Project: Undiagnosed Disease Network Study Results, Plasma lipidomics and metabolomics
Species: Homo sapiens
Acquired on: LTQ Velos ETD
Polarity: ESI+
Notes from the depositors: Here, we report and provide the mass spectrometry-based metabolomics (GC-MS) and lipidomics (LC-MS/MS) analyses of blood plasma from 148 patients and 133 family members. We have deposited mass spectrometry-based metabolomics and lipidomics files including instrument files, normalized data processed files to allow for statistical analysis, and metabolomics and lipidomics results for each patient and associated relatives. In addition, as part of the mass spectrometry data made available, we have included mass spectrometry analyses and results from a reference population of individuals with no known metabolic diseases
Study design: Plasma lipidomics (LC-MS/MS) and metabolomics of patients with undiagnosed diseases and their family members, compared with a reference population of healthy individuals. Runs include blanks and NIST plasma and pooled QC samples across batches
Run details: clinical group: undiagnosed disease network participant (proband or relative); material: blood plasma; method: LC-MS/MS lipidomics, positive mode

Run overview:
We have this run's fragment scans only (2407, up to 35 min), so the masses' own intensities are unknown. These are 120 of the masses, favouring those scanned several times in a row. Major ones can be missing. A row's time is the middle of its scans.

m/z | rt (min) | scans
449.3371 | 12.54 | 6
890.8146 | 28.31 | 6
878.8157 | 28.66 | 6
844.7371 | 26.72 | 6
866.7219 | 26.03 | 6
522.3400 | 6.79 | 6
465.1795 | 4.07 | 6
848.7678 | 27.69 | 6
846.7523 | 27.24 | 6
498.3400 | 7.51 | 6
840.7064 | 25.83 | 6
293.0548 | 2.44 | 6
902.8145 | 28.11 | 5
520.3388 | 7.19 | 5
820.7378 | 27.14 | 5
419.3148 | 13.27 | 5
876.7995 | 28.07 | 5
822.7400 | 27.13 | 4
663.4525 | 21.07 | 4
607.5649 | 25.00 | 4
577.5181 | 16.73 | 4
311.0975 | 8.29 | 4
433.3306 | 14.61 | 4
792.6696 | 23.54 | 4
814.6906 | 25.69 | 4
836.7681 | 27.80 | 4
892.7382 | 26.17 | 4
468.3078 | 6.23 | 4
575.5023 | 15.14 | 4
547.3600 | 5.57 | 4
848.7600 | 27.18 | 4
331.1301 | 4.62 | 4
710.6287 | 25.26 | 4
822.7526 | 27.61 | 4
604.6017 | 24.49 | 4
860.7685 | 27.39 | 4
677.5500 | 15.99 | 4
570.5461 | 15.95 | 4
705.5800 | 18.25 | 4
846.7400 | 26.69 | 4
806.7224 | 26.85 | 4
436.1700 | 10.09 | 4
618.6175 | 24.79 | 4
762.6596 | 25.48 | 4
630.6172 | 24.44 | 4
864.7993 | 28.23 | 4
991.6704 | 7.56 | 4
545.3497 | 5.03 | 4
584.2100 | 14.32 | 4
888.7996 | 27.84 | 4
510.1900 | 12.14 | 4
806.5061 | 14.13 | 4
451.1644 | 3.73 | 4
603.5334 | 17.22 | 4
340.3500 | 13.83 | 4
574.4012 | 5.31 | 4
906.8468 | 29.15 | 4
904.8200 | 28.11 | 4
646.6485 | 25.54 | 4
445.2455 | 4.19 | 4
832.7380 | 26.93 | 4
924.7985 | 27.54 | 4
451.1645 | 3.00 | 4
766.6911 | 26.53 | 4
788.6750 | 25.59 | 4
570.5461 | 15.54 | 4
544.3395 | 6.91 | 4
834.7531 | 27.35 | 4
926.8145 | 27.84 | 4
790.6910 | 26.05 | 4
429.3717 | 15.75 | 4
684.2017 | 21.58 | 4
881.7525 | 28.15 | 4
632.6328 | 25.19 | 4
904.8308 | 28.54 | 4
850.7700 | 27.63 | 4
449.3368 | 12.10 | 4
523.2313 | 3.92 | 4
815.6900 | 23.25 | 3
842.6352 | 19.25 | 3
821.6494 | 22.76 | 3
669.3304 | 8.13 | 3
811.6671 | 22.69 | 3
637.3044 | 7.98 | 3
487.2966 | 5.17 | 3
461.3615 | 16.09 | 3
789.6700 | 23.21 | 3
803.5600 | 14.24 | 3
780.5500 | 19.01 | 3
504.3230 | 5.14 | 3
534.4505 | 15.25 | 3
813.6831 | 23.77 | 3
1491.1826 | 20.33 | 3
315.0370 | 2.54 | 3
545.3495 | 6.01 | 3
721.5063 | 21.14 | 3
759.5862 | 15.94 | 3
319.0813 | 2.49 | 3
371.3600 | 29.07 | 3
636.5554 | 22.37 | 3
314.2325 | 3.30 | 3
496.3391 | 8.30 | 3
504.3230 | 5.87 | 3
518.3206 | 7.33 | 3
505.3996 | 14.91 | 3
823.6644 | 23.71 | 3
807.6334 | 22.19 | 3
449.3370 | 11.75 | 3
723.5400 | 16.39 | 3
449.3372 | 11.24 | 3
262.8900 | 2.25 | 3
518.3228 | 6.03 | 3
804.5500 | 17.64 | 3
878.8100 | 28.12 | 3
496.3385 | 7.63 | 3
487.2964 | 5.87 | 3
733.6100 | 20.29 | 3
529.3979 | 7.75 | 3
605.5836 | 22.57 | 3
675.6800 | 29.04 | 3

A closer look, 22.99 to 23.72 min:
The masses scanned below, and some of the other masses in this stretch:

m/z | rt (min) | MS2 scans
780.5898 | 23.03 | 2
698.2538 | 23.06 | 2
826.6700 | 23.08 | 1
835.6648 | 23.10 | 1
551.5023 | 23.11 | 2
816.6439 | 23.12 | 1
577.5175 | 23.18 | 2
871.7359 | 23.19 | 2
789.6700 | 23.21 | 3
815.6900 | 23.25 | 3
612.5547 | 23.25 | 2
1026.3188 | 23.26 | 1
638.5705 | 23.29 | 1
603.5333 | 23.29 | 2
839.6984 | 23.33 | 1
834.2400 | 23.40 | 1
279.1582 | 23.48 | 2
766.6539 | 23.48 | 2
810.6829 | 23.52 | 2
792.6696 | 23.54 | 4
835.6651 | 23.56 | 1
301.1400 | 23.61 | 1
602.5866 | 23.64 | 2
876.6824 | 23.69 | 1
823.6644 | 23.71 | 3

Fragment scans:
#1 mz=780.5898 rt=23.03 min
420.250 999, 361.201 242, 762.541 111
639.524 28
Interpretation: Ion formula C45H83NO7P+; adduct and structure open. Likely class: Glycerophospholipids. A better scan would help confirm this.
Fragment ions:
420.250 C20H39NO6P+

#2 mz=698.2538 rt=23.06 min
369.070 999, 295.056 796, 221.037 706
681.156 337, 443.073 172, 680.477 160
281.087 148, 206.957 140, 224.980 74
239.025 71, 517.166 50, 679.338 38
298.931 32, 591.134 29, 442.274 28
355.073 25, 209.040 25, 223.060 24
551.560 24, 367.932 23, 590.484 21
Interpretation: Reads as siloxane background ion. A better scan would help confirm this.

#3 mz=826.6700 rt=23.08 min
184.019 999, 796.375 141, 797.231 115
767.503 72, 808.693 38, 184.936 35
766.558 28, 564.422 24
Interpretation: Tentative composition C48H93NO7P+. A better scan would help confirm this. Some main peaks are unassigned, so the spectrum may be mixed.

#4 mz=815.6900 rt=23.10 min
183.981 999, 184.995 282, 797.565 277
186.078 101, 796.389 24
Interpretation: Tentative composition C47H94N2O6P+. What was isolated is the M+2 isotope of that ion.

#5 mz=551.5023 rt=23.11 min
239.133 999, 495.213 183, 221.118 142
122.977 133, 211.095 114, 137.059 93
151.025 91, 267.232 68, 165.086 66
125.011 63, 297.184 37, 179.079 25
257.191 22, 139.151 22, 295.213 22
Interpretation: Ion formula C35H67O4+; adduct and structure open. A better scan would help confirm this. Some main peaks are unassigned, so the spectrum may be mixed.

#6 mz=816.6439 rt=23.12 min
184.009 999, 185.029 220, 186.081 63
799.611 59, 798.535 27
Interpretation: Tentative composition C46H91NO8P+. A better scan would help confirm this.

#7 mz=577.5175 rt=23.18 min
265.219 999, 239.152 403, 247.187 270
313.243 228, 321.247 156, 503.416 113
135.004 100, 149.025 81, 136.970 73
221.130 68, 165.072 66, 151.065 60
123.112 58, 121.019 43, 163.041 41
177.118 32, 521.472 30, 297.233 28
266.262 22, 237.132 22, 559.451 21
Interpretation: Ion formula C37H69O4+; adduct and structure open. A better scan would help confirm this. Some main peaks are unassigned, so the spectrum may be mixed.

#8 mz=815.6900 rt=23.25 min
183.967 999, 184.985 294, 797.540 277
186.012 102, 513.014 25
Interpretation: Tentative composition C47H94N2O6P+. What was isolated is the M+2 isotope of that ion.

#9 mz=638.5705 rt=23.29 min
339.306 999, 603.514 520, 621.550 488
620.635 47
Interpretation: Tentative composition C39H76NO5+.

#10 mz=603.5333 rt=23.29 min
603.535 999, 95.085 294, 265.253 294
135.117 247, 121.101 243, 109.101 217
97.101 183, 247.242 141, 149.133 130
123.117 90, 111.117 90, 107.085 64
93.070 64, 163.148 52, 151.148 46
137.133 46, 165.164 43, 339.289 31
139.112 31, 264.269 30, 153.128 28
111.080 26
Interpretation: C39H71O4+; most likely C39H72O5 as [M+H-H2O]+. No structure assigned. Likely class: Glycerolipids.
Fragment ions:
603.535 precursor
339.289 C21H39O3+
265.253 C18H33O+
247.242 C18H31+
165.164 C12H21+
163.148 C12H19+
153.128 C10H17O+
151.148 C11H19+
149.133 C11H17+
139.112 C9H15O+
137.133 C10H17+
135.117 C10H15+
123.117 C9H15+
121.101 C9H13+
111.117 C8H15+
111.080 C7H11O+
109.101 C8H13+
107.085 C8H11+
97.101 C7H13+
95.085 C7H11+
93.070 C7H9+

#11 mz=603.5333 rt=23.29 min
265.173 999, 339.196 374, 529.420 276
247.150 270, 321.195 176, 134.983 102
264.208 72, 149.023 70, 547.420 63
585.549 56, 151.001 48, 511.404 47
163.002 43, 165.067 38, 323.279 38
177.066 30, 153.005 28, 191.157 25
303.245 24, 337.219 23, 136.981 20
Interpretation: Ion formula C39H71O4+; adduct and structure open. A better scan would help confirm this. Some main peaks are unassigned, so the spectrum may be mixed.

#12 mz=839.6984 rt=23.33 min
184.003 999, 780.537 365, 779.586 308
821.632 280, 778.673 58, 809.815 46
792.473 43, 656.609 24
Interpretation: Tentative composition C49H96N2O6P+. A better scan would help confirm this.

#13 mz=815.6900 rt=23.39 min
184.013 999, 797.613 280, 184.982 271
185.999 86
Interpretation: A weak lead: SM 42:2;O2, C47H93N2O6P, [M+H]+. What was isolated is the M+2 isotope of that ion.

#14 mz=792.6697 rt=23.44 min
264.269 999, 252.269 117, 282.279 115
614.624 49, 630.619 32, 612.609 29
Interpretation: Probably HexCer 42:2;O2, C48H91NO8, as [M+H-H2O]+.
Fragment ions:
614.624 C42H80NO+
282.279 C18H36NO+
264.269 C18H34N+
252.269 C17H34N+

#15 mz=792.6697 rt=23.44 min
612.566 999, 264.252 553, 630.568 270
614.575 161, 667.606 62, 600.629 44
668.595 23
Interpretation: Ion formula C48H90NO7+; adduct and structure open. A better scan would help confirm this.

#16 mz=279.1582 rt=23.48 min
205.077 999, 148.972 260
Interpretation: Ion formula C16H23O4+; adduct and structure open. A better scan would help confirm this. Some main peaks are unassigned, so the spectrum may be mixed.

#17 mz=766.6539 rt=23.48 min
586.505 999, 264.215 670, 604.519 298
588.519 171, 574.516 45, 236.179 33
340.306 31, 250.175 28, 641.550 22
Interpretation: C46H88NO7+; most likely C46H89NO8 as [M+H-H2O]+. No structure assigned. A better scan would help confirm this.
Fragment ions:
588.519 C34H70NO6+
586.505 C34H68NO6+

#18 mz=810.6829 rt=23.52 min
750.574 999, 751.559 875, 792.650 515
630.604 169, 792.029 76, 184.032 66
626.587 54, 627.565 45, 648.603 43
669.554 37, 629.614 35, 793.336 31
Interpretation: Tentative composition C48H92NO8+. A better scan would help confirm this. Some main peaks are unassigned, so the spectrum may be mixed.

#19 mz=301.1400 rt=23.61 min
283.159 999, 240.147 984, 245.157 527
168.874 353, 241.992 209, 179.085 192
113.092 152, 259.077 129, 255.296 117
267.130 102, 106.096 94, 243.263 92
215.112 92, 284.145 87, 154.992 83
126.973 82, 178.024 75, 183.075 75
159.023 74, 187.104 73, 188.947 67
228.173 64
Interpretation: Ion formula C16H22NaO4+; adduct and structure open. This ion alone may not settle the call.

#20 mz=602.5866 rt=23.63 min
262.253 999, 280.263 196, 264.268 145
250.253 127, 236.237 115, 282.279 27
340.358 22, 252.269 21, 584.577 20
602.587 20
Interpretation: Ion formula C40H76NO2+; adduct and structure open. Likely class: Fatty Acyls.
Fragment ions:
602.587 precursor
280.263 C18H34NO+
264.268 C18H34N+
262.253 C18H32N+
250.253 C17H32N+
236.237 C16H30N+

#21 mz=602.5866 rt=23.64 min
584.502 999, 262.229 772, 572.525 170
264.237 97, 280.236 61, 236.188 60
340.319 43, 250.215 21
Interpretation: Ion formula C40H76NO2+; adduct and structure open. A better scan would help confirm this. Some main peaks are unassigned, so the spectrum may be mixed.

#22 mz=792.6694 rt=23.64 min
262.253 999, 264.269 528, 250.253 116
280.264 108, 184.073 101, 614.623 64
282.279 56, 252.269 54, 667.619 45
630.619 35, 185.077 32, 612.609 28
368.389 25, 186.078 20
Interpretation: A weak lead: HexCer 42:2;O2, C48H91NO8, [M+H-H2O]+.
Fragment ions:
614.623 C42H80NO+
282.279 C18H36NO+
280.264 C18H34NO+
264.269 C18H34N+
262.253 C18H32N+
252.269 C17H34N+
250.253 C17H32N+

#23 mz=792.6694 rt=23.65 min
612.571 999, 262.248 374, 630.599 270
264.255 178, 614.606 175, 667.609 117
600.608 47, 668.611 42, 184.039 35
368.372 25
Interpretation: A weak lead: HexCer 42:2;O2, C48H91NO8, [M+H-H2O]+. A better scan would help confirm this.
Fragment ions:
630.599 C45H76N+
612.571 C41H74NO2+
600.608 C41H78NO+

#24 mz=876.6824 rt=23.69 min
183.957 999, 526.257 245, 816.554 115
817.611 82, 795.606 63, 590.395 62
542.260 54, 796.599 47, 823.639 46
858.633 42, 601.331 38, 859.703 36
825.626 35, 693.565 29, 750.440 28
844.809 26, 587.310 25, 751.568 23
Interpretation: Tentative composition C52H95NO7P+. A better scan would help confirm this.

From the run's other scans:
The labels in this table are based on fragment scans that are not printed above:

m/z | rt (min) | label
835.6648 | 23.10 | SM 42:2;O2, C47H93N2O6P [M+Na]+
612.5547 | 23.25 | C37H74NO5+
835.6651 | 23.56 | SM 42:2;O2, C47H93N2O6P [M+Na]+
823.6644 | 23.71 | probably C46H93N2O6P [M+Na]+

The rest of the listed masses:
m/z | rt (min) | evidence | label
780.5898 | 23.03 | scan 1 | probably C45H83NO7P+
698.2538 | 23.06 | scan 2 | probably a siloxane background ion
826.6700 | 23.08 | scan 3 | tentatively C48H93NO7P+ (the spectrum may be mixed)
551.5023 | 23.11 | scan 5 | probably C35H67O4+ (the spectrum may be mixed)
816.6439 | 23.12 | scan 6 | tentatively C46H91NO8P+
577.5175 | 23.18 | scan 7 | probably C37H69O4+ (the spectrum may be mixed)
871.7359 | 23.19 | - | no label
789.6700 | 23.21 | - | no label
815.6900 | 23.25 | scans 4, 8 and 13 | perhaps an isotope peak of C47H94N2O6P+
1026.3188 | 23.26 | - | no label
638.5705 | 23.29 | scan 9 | tentatively C39H76NO5+
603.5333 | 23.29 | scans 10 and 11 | probably C39H72O5 [M+H-H2O]+
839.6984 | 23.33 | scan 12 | tentatively C49H96N2O6P+
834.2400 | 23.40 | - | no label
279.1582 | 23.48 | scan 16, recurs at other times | probably C16H23O4+ (the spectrum may be mixed) (perhaps background, or a peak's tail)
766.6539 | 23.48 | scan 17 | probably C46H89NO8 [M+H-H2O]+
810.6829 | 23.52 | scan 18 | tentatively C48H92NO8+ (the spectrum may be mixed)
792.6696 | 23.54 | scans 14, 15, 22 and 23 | likely HexCer 42:2;O2, C48H91NO8 [M+H-H2O]+
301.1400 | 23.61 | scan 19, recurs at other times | probably C16H22NaO4+ (perhaps background, or a peak's tail)
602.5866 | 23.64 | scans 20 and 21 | C40H76NO2+
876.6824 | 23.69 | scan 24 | tentatively C52H95NO7P+